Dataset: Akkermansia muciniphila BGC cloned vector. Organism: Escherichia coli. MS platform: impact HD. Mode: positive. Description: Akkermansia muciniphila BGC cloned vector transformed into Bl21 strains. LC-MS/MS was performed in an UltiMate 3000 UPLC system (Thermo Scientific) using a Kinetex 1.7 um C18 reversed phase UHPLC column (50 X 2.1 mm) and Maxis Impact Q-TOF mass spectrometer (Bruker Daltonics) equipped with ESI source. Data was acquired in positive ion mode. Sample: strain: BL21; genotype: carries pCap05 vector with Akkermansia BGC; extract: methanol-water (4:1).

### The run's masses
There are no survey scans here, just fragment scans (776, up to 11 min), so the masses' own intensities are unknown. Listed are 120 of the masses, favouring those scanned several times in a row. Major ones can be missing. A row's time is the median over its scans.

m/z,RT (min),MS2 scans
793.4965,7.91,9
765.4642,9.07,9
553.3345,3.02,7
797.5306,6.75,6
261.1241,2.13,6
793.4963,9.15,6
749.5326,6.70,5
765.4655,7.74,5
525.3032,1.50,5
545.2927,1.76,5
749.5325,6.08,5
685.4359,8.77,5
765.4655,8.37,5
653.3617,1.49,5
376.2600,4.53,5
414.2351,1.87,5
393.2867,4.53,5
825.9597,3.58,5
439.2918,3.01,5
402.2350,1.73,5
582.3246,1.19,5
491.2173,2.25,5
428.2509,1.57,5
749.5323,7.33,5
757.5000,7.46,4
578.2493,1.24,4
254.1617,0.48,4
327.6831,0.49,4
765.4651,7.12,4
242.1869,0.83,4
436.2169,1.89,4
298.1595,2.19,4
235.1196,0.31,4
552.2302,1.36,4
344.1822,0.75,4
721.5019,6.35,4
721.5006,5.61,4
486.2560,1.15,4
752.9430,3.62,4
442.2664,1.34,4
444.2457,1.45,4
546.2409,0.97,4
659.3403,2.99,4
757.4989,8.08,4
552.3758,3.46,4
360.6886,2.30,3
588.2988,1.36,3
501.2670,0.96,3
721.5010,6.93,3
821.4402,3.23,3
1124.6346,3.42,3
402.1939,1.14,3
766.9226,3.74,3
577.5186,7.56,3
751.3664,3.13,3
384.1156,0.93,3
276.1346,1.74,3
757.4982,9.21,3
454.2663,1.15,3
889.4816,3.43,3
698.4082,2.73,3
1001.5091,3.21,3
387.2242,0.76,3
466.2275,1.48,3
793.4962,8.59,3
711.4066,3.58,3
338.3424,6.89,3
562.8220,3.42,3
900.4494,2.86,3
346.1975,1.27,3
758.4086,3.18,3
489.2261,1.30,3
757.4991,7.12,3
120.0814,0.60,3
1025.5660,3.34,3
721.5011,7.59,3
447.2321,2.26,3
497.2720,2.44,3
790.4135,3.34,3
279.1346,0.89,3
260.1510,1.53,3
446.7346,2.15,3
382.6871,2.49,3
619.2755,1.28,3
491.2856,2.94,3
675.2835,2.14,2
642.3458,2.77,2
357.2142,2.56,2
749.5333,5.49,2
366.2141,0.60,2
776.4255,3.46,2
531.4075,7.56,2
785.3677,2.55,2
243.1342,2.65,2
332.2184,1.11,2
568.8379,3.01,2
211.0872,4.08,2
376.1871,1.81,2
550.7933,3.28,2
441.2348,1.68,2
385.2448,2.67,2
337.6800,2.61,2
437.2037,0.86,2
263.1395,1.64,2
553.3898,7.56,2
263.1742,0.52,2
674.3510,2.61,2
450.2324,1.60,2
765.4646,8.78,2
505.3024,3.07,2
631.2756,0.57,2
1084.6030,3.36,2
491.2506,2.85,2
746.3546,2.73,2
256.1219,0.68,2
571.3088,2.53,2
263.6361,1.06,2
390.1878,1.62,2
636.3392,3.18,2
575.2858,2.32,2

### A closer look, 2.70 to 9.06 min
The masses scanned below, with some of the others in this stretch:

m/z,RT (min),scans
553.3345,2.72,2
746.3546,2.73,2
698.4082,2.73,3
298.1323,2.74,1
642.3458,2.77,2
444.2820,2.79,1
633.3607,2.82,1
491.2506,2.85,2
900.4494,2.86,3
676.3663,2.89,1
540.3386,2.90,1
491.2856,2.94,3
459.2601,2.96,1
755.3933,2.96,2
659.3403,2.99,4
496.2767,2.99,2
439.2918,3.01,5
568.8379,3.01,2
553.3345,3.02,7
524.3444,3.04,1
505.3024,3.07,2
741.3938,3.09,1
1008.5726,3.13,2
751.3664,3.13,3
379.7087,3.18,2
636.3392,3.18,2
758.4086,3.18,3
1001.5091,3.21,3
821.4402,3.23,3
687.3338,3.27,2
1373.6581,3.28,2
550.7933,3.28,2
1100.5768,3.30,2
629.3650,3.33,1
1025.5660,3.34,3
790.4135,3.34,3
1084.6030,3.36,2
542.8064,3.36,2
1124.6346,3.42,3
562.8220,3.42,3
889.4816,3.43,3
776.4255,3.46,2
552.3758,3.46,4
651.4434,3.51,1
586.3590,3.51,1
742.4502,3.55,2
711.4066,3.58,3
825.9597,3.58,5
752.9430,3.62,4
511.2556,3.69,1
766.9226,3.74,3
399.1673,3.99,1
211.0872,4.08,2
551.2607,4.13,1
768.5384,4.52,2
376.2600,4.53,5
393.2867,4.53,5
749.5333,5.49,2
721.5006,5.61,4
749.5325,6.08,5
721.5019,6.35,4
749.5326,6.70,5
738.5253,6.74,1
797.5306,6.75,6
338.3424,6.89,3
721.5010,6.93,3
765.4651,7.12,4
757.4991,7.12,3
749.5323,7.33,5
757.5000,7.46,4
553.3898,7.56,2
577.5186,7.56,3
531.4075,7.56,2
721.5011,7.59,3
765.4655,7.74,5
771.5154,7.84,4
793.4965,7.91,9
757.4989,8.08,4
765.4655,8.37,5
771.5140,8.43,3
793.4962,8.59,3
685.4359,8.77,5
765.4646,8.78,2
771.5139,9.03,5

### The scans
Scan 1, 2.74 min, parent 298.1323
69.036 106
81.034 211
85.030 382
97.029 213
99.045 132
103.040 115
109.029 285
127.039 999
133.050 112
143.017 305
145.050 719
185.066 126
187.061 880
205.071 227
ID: C11H24NO6S+; most likely C11H20O6S as [M+NH4]+. No structure assigned. Likely class: Organooxygen compounds.
Peaks:
81.034: C5H5O+
97.029: C5H5O2+
99.045: C5H7O2+
103.040: C4H7O3+
109.029: C6H5O2+
127.039: C6H7O3+
133.050: C5H9O4+
143.017: C6H7O2S+
145.050: C6H9O4+
187.061: C8H11O5+
205.071: C8H13O6+

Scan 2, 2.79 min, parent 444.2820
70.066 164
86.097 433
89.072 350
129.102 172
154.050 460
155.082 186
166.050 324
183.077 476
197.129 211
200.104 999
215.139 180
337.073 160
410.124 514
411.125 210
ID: Ion formula probably C20H38N5O6+.
Peaks:
70.066: C4H8N+
86.097: C5H12N+
89.072: C3H9N2O+
154.050: C7H8NO3+
155.082: C7H11N2O2+
166.050: C8H8NO3+
183.077: C8H11N2O3+
197.129: C10H17N2O2+
200.104: C8H14N3O3+

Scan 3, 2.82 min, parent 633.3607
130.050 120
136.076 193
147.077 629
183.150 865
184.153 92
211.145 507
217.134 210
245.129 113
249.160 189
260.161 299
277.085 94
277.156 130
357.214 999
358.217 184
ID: C31H49N6O8+; most likely C31H48N6O8 as [M+H]+. No structure assigned. Likely class: Polypeptides.
Peaks:
130.050: C5H8NO3+
136.076: C8H10NO+
147.077: C5H11N2O3+
183.150: C10H19N2O+
211.145: C11H19N2O2+
217.134: C13H17N2O+
245.129: C14H17N2O2+
249.160: C14H21N2O2+
260.161: C11H22N3O4+
277.156: C15H21N2O3+
357.214: C16H29N4O5+

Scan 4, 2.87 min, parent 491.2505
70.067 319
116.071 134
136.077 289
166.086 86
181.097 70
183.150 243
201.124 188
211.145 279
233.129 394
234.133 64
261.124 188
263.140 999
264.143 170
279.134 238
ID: C24H35N4O7+; most likely C24H34N4O7 as [M+H]+. No structure assigned.
Structure candidates for C24H34N4O7 [M+H]+, most likely first:
CC(C)C(NC(=O)C(N)CCC(=O)O)C(=O)N1CCCC1C(=O)NC(Cc1ccccc1)C(=O)O (in silico), p=0.10
CCC(C)C(NC(=O)C(N)CC(=O)O)C(=O)N1CCCC1C(=O)NC(Cc1ccccc1)C(=O)O, p=0.07
not listed, p=0.83
Peaks:
116.071: C5H10NO2+
136.077: C8H10NO+
166.086: C9H12NO2+
181.097: C9H13N2O2+
183.150: C10H19N2O+
201.124: C9H17N2O3+
211.145: C11H19N2O2+
233.129: C13H17N2O2+
261.124: C14H17N2O3+
263.140: C14H19N2O3+
279.134: C14H19N2O4+

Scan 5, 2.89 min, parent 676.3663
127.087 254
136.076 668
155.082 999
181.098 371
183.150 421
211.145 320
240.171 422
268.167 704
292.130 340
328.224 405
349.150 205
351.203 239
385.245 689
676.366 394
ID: C32H50N7O9+; most likely C32H49N7O9 as [M+H]+. No structure assigned.
Peaks:
127.087: C6H11N2O+
136.076: C8H10NO+
155.082: C7H11N2O2+
181.098: C9H13N2O2+
183.150: C10H19N2O+
211.145: C11H19N2O2+
240.171: C12H22N3O2+
268.167: C13H22N3O3+
292.130: C14H18N3O4+
328.224: C16H30N3O4+
351.203: C16H31O8+
676.366: C32H50N7O9+ precursor

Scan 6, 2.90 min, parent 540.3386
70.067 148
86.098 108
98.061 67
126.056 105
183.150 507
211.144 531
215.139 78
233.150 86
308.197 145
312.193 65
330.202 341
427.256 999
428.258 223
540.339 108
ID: C26H46N5O7+; most likely C26H45N5O7 as [M+H]+. No structure assigned. Likely class: Polypeptides.
Structure candidates for C26H45N5O7 [M+H]+, most likely first:
CCC(C)C(N)C(=O)N1CCCC1C(=O)N1CCCC1C(=O)NC(CC(C)C)C(=O)NC(C(=O)O)C(C)O, p=0.46
CCC(C)C(N)C(=O)N1CCCC1C(=O)N1CCCC1C(=O)NC(C(=O)NC(C(=O)O)C(C)O)C(C)CC (in silico), p=0.04
CC(C)CC(N)C(=O)N1CCCC1C(=O)N1CCCC1C(=O)NC(CC(C)C)C(=O)NC(C(=O)O)C(C)O (in silico), p=0.03
not listed, p=0.47
Peaks:
86.098: C5H12N+
98.061: C5H8NO+
126.056: C6H8NO2+
183.150: C10H19N2O+
215.139: C10H19N2O3+
233.150: C10H21N2O4+
308.197: C16H26N3O3+
312.193: C15H26N3O4+
330.202: C15H28N3O5+
427.256: C20H35N4O6+
540.339: C26H46N5O7+ precursor

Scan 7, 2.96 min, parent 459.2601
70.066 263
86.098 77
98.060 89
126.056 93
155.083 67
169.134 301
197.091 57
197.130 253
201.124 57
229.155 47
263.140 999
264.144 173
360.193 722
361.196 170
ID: C24H35N4O5+; most likely C24H34N4O5 as [M+H]+. No structure assigned. Likely class: Polypeptides.
Structure candidates for C24H34N4O5 [M+H]+, most likely first:
CC(C)C(N)C(=O)N1CCCC1C(=O)N1CCCC1C(=O)NC(Cc1ccccc1)C(=O)O (in silico), p=0.23
not listed, p=0.77
Peaks:
70.066: C4H8N+
98.060: C5H8NO+
126.056: C6H8NO2+
155.083: C7H11N2O2+
169.134: C9H17N2O+
197.130: C10H17N2O2+
201.124: C9H17N2O3+
229.155: C11H21N2O3+
263.140: C14H19N2O3+
360.193: C19H26N3O4+ (loss of C5H9NO)

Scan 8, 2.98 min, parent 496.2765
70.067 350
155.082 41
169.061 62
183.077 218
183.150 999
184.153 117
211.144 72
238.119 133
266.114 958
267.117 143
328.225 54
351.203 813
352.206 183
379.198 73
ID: C23H38N5O7+; most likely C23H37N5O7 as [M+H]+. No structure assigned. Likely class: Polypeptides.
Structure candidates for C23H37N5O7 [M+H]+, most likely first:
CCC(C)C(NC(=O)C1CCCN1C(=O)CNC(=O)C1CCC(=O)N1)C(=O)NC(C(=O)O)C(C)C (in silico), p=0.15
CC(C)CC(NC(=O)C1CCCN1C(=O)CNC(=O)C1CCC(=O)N1)C(=O)NC(C(=O)O)C(C)C (in silico), p=0.04
not listed, p=0.81
Peaks:
155.082: C7H11N2O2+
169.061: C7H9N2O3+
183.077: C8H11N2O3+
183.150: C10H19N2O+
211.144: C11H19N2O2+
238.119: C11H16N3O3+
266.114: C12H16N3O4+
328.225: C16H30N3O4+
351.203: C17H27N4O4+
379.198: C18H27N4O5+

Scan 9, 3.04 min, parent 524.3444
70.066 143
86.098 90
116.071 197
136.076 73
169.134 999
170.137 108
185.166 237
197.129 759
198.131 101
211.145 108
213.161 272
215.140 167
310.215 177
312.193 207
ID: C26H46N5O6+; most likely C26H45N5O6 as [M+H]+. No structure assigned. Likely class: Polypeptides.
Structure candidates for C26H45N5O6 [M+H]+, most likely first:
CC(C)CC(NC(=O)C(N)C(C)C)C(=O)N1CCCC1C(=O)NC(C(=O)N1CCCC1C(=O)O)C(C)C, p=0.45
CCC(C)C(NC(=O)C(N)C(C)C)C(=O)N1CCCC1C(=O)NC(C(=O)N1CCCC1C(=O)O)C(C)C (in silico), p=0.05
not listed, p=0.50
Peaks:
70.066: C4H8N+
116.071: C5H10NO2+
136.076: C8H10NO+
169.134: C9H17N2O+
185.166: C10H21N2O+
197.129: C10H17N2O2+
211.145: C11H19N2O2+
213.161: C11H21N2O2+
215.140: C10H19N2O3+
310.215: C16H28N3O3+
312.193: C15H26N3O4+

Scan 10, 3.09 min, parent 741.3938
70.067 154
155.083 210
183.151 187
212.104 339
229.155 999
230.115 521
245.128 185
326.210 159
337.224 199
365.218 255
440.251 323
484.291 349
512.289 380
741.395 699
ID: Tentatively CCC(C)C(NC(=O)C1CCCN1C(=O)CNC(=O)C1CCCN1C(=O)C(N)Cc1ccccc1)C(=O)N1CCCC1C(=O)NC(CC(N)=O)C(=O)O or a related isomer (C36H52N8O9, [M+H]+).
Structure candidates for C36H52N8O9 [M+H]+, most likely first:
CCC(C)C(NC(=O)C1CCCN1C(=O)CNC(=O)C1CCCN1C(=O)C(N)Cc1ccccc1)C(=O)N1CCCC1C(=O)NC(CC(N)=O)C(=O)O, p=0.35
not listed, p=0.65
Peaks:
155.083: C7H11N2O2+
183.151: C10H19N2O+
212.104: C9H14N3O3+
229.155: C11H21N2O3+
365.218: C17H33O8+
741.395: C36H53N8O9+ precursor

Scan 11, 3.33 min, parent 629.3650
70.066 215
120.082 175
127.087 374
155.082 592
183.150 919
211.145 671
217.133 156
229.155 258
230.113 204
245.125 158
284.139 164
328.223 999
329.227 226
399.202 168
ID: Tentatively CCC(C)C(NC(=O)C1CCCN1C(=O)C(Cc1ccccc1)NC(=O)C1CCCN1C(=O)CN)C(=O)NC(C(=O)O)C(C)C or a related isomer (C32H48N6O7, [M+H]+). Likely class: Polypeptides.
Structure candidates for C32H48N6O7 [M+H]+, most likely first:
CCC(C)C(NC(=O)C1CCCN1C(=O)C(Cc1ccccc1)NC(=O)C1CCCN1C(=O)CN)C(=O)NC(C(=O)O)C(C)C, p=0.42
CC(C)CC(NC(=O)C1CCCN1C(=O)C(Cc1ccccc1)NC(=O)C1CCCN1C(=O)CN)C(=O)NC(C(=O)O)C(C)C (in silico), p=0.07
not listed, p=0.51
Peaks:
70.066: C4H8N+
120.082: C8H10N+
127.087: C6H11N2O+
155.082: C7H11N2O2+
183.150: C10H19N2O+
211.145: C11H19N2O2+
229.155: C11H21N2O3+
230.113: C7H14N6O3+•
245.125: C9H17N4O4+
399.202: C16H27N6O6+

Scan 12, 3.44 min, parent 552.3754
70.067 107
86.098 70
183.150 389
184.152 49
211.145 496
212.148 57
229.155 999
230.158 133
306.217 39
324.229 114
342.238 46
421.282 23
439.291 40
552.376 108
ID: C28H50N5O6+; most likely C28H49N5O6 as [M+H]+. No structure assigned. Likely class: Carboxylic acids and derivatives.
Structure candidates for C28H49N5O6 [M+H]+, most likely first:
CC(C)CC(N)C(=O)N1CCCC1C(=O)NC(CC(C)C)C(=O)N1CCCC1C(=O)NC(CC(C)C)C(=O)O, p=0.33
CCC(C)C(N)C(=O)N1CCCC1C(=O)NC(C(=O)N1CCCC1C(=O)NC(C(=O)O)C(C)CC)C(C)CC (in silico), p=0.10
not listed, p=0.57
Peaks:
86.098: C5H12N+
183.150: C10H19N2O+
211.145: C11H19N2O2+
229.155: C11H21N2O3+
324.229: C17H30N3O3+
552.376: C28H50N5O6+ precursor

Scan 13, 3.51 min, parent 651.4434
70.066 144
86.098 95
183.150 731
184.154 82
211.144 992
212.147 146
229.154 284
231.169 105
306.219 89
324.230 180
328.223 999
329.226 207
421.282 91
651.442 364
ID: C33H59N6O7+; most likely C33H58N6O7 as [M+H]+. No structure assigned.
Peaks:
70.066: C4H8N+
86.098: C5H12N+
183.150: C10H19N2O+
211.144: C11H19N2O2+
306.219: C17H28N3O2+
324.230: C17H30N3O3+
421.282: C22H37N4O4+
651.442: C33H59N6O7+ precursor

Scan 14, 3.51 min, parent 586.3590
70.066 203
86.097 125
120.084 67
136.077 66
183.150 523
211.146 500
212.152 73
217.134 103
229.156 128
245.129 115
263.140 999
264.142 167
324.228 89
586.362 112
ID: C31H48N5O6+; most likely C31H47N5O6 as [M+H]+. No structure assigned.
Structure candidates for C31H47N5O6 [M+H]+, most likely first:
CC(C)CC(N)C(=O)N1CCCC1C(=O)NC(CC(C)C)C(=O)N1CCCC1C(=O)NC(Cc1ccccc1)C(=O)O, p=0.27
CCC(C)C(NC(=O)C1CCCN1C(=O)C(N)CC(C)C)C(=O)N1CCCC1C(=O)NC(Cc1ccccc1)C(=O)O (in silico), p=0.06
CCC(C)C(N)C(=O)N1CCCC1C(=O)NC(CC(C)C)C(=O)N1CCCC1C(=O)NC(Cc1ccccc1)C(=O)O (in silico), p=0.03
not listed, p=0.64
Peaks:
70.066: C4H8N+
86.097: C5H12N+
136.077: C8H10NO+
183.150: C10H19N2O+
211.146: C11H19N2O2+
217.134: C13H17N2O+
229.156: C11H21N2O3+
245.129: C14H17N2O2+
263.140: C14H19N2O3+
586.362: C31H48N5O6+ precursor

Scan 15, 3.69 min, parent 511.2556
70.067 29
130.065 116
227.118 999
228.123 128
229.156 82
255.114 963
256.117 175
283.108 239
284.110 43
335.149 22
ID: C27H35N4O6+; most likely C27H34N4O6 as [M+H]+. No structure assigned.
Peaks:
130.065: C9H8N+
227.118: C14H15N2O+
229.156: C11H21N2O3+
255.114: C15H15N2O2+
283.108: C16H15N2O3+

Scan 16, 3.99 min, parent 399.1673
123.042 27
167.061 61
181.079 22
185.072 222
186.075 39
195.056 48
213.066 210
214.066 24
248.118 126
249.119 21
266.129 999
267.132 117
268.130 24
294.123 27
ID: C20H23N4O5+; most likely C20H22N4O5 as [M+H]+. No structure assigned.
Structure candidates for C20H22N4O5 [M+H]+, most likely first:
CC(C)C(NC(=O)c1cc2c(cn1)[nH]c1ccccc12)C(=O)NC(CO)C(=O)O (in silico), p=0.21
not listed, p=0.79
Peaks:
167.061: C11H7N2+
185.072: C11H9N2O+
195.056: C12H7N2O+
213.066: C12H9N2O2+
266.129: C16H16N3O+

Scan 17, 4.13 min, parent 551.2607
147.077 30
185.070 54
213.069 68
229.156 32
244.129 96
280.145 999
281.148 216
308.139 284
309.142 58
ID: C28H35N6O6+; most likely C28H34N6O6 as [M+H]+. No structure assigned. Likely class: Carboxylic acids and derivatives.
Peaks:
280.145: C17H18N3O+

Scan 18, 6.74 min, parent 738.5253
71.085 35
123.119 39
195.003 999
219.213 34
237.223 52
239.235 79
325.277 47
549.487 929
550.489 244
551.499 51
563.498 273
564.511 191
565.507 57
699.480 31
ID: PG 32:1, C38H73O10P, [M+NH4]+; phosphatidylglycerol (or its isomer BMP) by its class-specific fragments.
Peaks:
237.223: C16H29O+

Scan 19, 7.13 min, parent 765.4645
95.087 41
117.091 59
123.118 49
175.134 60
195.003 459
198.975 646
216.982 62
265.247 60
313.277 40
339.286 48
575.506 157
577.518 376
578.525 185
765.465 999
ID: By mass alone: 123.118 C9H15+, 95.087 C7H11+.

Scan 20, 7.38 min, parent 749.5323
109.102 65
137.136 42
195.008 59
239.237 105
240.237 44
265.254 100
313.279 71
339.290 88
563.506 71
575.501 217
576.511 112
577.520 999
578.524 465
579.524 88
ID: C40H78O10P+; most likely C40H77O10P as [M+H]+. No structure assigned. Likely class: Glycerophospholipids.
Peaks:
109.102: C8H13+
239.237: C16H31O+
265.254: C18H33O+
339.290: C21H39O3+
563.506: C36H67O4+
576.511: C37H68O4+•
577.520: C37H69O4+

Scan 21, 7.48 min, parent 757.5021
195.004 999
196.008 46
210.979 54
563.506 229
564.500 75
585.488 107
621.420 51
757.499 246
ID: C39H75NaO10P+; most likely C39H75O10P as [M+Na]+. No structure assigned. Likely class: Glycerophospholipids.
Peaks:
195.004: C3H9NaO6P+
585.488: C36H66NaO4+
757.499: C39H75NaO10P+ precursor

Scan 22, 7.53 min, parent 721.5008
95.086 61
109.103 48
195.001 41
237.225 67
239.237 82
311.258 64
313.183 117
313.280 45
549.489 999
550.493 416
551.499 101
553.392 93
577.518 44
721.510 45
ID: C38H74O10P+; most likely C38H73O10P as [M+H]+. No structure assigned. Likely class: Glycerophospholipids.
Peaks:
95.086: C7H11+
311.258: C19H35O3+
313.183: C20H25O3+
549.489: C35H65O4+
721.510: C38H74O10P+ precursor

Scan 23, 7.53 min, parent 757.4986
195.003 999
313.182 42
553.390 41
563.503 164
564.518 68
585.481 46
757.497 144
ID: C39H75NaO10P+; most likely C39H75O10P as [M+Na]+. No structure assigned. Likely class: Glycerophospholipids.
Peaks:
195.003: C3H9NaO6P+
313.182: C20H25O3+
553.390: C28H58O8P+
563.503: C34H68NaO4+
757.497: C39H75NaO10P+ precursor

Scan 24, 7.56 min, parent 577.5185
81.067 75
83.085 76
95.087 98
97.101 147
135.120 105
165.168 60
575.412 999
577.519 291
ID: Ion formula probably C37H69O4+. A better scan would help confirm this. Some main peaks are unassigned, so the spectrum may be mixed.

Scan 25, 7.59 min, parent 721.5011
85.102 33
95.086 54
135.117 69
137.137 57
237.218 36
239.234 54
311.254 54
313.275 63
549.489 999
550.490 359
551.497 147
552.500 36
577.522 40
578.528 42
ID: C38H74O10P+; most likely C38H73O10P as [M+H]+. No structure assigned. Likely class: Glycerophospholipids.
Peaks:
95.086: C7H11+
135.117: C10H15+
313.275: C19H37O3+
549.489: C35H65O4+
577.522: C37H69O4+

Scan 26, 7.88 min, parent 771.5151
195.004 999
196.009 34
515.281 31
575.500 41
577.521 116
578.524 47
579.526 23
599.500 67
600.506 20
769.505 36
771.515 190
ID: C40H77NaO10P+; most likely C40H77O10P as [M+Na]+. No structure assigned. Likely class: Glycerophospholipids.
Peaks:
195.004: C3H9NaO6P+
771.515: C40H77NaO10P+ precursor

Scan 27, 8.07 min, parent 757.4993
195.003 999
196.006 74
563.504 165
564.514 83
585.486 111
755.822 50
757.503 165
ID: The ion is C39H75NaO10P+.

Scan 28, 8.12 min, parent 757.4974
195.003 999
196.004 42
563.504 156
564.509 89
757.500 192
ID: The ion is C39H75NaO10P+. A better scan would help confirm this.

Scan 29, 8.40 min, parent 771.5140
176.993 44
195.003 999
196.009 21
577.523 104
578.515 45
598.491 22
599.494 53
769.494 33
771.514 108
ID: C40H77NaO10P+; most likely C40H77O10P as [M+Na]+. No structure assigned. Likely class: Glycerophospholipids.
Peaks:
176.993: C3H7NaO5P+
195.003: C3H9NaO6P+
577.523: C37H69O4+
771.514: C40H77NaO10P+ precursor

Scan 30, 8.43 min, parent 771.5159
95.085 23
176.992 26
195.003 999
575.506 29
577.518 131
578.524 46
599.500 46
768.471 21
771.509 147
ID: C40H77NaO10P+; most likely C40H77O10P as [M+Na]+. No structure assigned. Likely class: Glycerophospholipids.
Peaks:
195.003: C3H9NaO6P+
577.518: C35H70NaO4+

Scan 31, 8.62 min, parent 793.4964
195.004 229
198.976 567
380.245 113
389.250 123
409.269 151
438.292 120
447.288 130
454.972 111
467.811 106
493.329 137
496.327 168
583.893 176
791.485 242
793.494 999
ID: Unknown.

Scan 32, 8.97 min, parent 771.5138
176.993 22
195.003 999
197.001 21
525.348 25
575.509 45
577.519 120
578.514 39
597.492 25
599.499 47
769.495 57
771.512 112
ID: C40H77NaO10P+; most likely C40H77O10P as [M+Na]+. No structure assigned. Likely class: Glycerophospholipids.
Peaks:
195.003: C3H9NaO6P+
577.519: C35H70NaO4+
771.512: C40H77NaO10P+ precursor

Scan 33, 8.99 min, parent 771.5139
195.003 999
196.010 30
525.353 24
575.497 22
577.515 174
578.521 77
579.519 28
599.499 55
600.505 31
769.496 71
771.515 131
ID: C40H77NaO10P+; most likely C40H77O10P as [M+Na]+. No structure assigned. Likely class: Glycerophospholipids.
Peaks:
195.003: C3H9NaO6P+
771.515: C40H77NaO10P+ precursor

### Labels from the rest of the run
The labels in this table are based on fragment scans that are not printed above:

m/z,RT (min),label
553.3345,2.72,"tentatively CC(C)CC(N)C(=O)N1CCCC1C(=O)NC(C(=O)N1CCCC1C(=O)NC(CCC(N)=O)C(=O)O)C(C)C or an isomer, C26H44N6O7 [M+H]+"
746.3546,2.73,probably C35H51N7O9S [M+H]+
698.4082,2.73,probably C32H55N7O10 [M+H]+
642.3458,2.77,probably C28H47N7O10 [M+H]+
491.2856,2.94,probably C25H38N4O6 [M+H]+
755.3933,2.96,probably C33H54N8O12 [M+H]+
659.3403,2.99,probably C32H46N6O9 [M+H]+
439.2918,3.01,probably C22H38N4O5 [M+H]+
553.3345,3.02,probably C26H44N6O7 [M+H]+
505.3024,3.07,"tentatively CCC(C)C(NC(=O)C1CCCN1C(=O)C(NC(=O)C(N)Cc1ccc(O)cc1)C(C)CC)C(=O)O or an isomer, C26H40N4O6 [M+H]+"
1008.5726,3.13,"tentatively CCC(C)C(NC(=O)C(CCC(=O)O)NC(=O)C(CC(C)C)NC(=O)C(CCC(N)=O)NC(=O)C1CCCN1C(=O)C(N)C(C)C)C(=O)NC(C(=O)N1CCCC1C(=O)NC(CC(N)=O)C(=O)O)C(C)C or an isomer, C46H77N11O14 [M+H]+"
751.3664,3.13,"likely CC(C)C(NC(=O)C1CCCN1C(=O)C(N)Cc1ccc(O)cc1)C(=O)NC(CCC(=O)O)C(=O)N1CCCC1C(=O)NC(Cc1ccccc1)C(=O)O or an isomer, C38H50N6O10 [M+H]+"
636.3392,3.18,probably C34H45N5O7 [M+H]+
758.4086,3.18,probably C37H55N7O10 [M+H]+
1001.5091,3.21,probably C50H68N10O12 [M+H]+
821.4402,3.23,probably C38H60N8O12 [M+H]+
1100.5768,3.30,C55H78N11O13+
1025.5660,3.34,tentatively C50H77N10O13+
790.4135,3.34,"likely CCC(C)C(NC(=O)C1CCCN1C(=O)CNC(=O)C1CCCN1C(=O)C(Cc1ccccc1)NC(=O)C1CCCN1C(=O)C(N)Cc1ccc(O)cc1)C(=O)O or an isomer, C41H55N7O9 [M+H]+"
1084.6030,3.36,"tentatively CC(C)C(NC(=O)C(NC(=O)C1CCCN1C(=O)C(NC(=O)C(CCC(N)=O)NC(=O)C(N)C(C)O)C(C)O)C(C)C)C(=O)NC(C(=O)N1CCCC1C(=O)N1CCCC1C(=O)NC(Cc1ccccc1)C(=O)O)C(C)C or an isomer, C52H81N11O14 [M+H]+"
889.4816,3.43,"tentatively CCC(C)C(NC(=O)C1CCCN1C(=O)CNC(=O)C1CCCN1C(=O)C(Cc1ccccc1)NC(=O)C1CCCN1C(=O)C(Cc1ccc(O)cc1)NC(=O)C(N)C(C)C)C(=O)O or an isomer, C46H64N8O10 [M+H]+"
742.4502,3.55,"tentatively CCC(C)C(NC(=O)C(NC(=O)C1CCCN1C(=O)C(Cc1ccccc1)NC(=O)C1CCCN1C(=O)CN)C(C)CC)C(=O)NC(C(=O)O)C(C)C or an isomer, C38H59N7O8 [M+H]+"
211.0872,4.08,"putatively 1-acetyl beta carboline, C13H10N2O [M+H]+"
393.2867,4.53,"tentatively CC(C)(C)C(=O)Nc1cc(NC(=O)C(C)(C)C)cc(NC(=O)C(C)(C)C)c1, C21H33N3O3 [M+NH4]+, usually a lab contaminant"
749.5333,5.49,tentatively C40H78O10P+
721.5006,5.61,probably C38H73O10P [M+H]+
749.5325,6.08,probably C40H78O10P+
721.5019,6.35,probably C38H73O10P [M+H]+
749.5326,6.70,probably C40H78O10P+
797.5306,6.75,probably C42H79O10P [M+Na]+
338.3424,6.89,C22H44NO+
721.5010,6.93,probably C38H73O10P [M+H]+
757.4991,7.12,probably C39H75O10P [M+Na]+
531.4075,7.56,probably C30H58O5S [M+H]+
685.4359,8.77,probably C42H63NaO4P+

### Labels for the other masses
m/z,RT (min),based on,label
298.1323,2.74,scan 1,probably C11H20O6S [M+NH4]+
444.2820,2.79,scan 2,tentatively C20H38N5O6+
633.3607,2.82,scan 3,probably C31H48N6O8 [M+H]+
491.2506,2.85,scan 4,probably C24H34N4O7 [M+H]+
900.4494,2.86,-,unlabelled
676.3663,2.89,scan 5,probably C32H49N7O9 [M+H]+
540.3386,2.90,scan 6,probably C26H45N5O7 [M+H]+
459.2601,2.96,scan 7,probably C24H34N4O5 [M+H]+
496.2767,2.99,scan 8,probably C23H37N5O7 [M+H]+
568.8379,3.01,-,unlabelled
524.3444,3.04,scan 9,probably C26H45N5O6 [M+H]+
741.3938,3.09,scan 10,"tentatively CCC(C)C(NC(=O)C1CCCN1C(=O)CNC(=O)C1CCCN1C(=O)C(N)Cc1ccccc1)C(=O)N1CCCC1C(=O)NC(CC(N)=O)C(=O)O or an isomer, C36H52N8O9 [M+H]+"
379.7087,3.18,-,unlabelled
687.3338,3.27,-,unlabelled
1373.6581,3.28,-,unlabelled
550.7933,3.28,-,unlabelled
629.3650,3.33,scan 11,"tentatively CCC(C)C(NC(=O)C1CCCN1C(=O)C(Cc1ccccc1)NC(=O)C1CCCN1C(=O)CN)C(=O)NC(C(=O)O)C(C)C or an isomer, C32H48N6O7 [M+H]+"
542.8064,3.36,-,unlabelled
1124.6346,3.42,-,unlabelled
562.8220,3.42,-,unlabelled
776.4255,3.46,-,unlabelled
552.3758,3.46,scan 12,probably C28H49N5O6 [M+H]+
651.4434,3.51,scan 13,probably C33H58N6O7 [M+H]+
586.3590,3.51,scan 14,probably C31H47N5O6 [M+H]+
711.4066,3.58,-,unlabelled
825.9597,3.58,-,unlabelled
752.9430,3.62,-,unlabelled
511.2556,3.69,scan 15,probably C27H34N4O6 [M+H]+
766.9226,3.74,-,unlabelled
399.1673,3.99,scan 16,probably C20H22N4O5 [M+H]+
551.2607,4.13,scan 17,probably C28H34N6O6 [M+H]+
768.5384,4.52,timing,"probably [2M+NH4]+ of the molecule that gives 393.2867 (C21H33N3O3), usually a lab contaminant"
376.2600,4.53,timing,"probably [M+H]+ of the molecule that gives 393.2867 (C21H33N3O3), usually a lab contaminant"
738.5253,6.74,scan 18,"PG 32:1 or its isomer BMP, C38H73O10P [M+NH4]+"
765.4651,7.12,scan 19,unlabelled
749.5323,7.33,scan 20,probably C40H77O10P [M+H]+
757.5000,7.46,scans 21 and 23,probably C39H75O10P [M+Na]+
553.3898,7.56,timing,probably [M+Na]+ of the molecule that gives 531.4075 (C30H58O5S)
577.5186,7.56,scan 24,tentatively C37H69O4+ (the spectrum may be mixed)
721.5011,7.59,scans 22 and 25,probably C38H73O10P [M+H]+
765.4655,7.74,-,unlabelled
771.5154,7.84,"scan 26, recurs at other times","probably C40H77O10P [M+Na]+ (perhaps background, or a peak's tail)"
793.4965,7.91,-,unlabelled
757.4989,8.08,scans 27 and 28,probably C39H75NaO10P+
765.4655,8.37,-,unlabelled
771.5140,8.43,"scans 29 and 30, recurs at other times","probably C40H77O10P [M+Na]+ (perhaps background, or a peak's tail)"
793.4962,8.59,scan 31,unlabelled
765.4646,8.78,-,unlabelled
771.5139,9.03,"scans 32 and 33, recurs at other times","probably C40H77O10P [M+Na]+ (perhaps background, or a peak's tail)"

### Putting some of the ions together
- At 4.53 min, 3 masses probably come from one molecule, tentatively CC(C)(C)C(=O)Nc1cc(NC(=O)C(C)(C)C)cc(NC(=O)C(C)(C)C)c1 (C21H33N3O3), usually a lab contaminant: 393.2867 [M+NH4]+, 376.2600 [M+H]+ and 768.5384 [2M+NH4]+.
- At 7.56 min, 2 masses probably come from one molecule, C30H58O5S: 531.4075 [M+H]+ and 553.3898 [M+Na]+.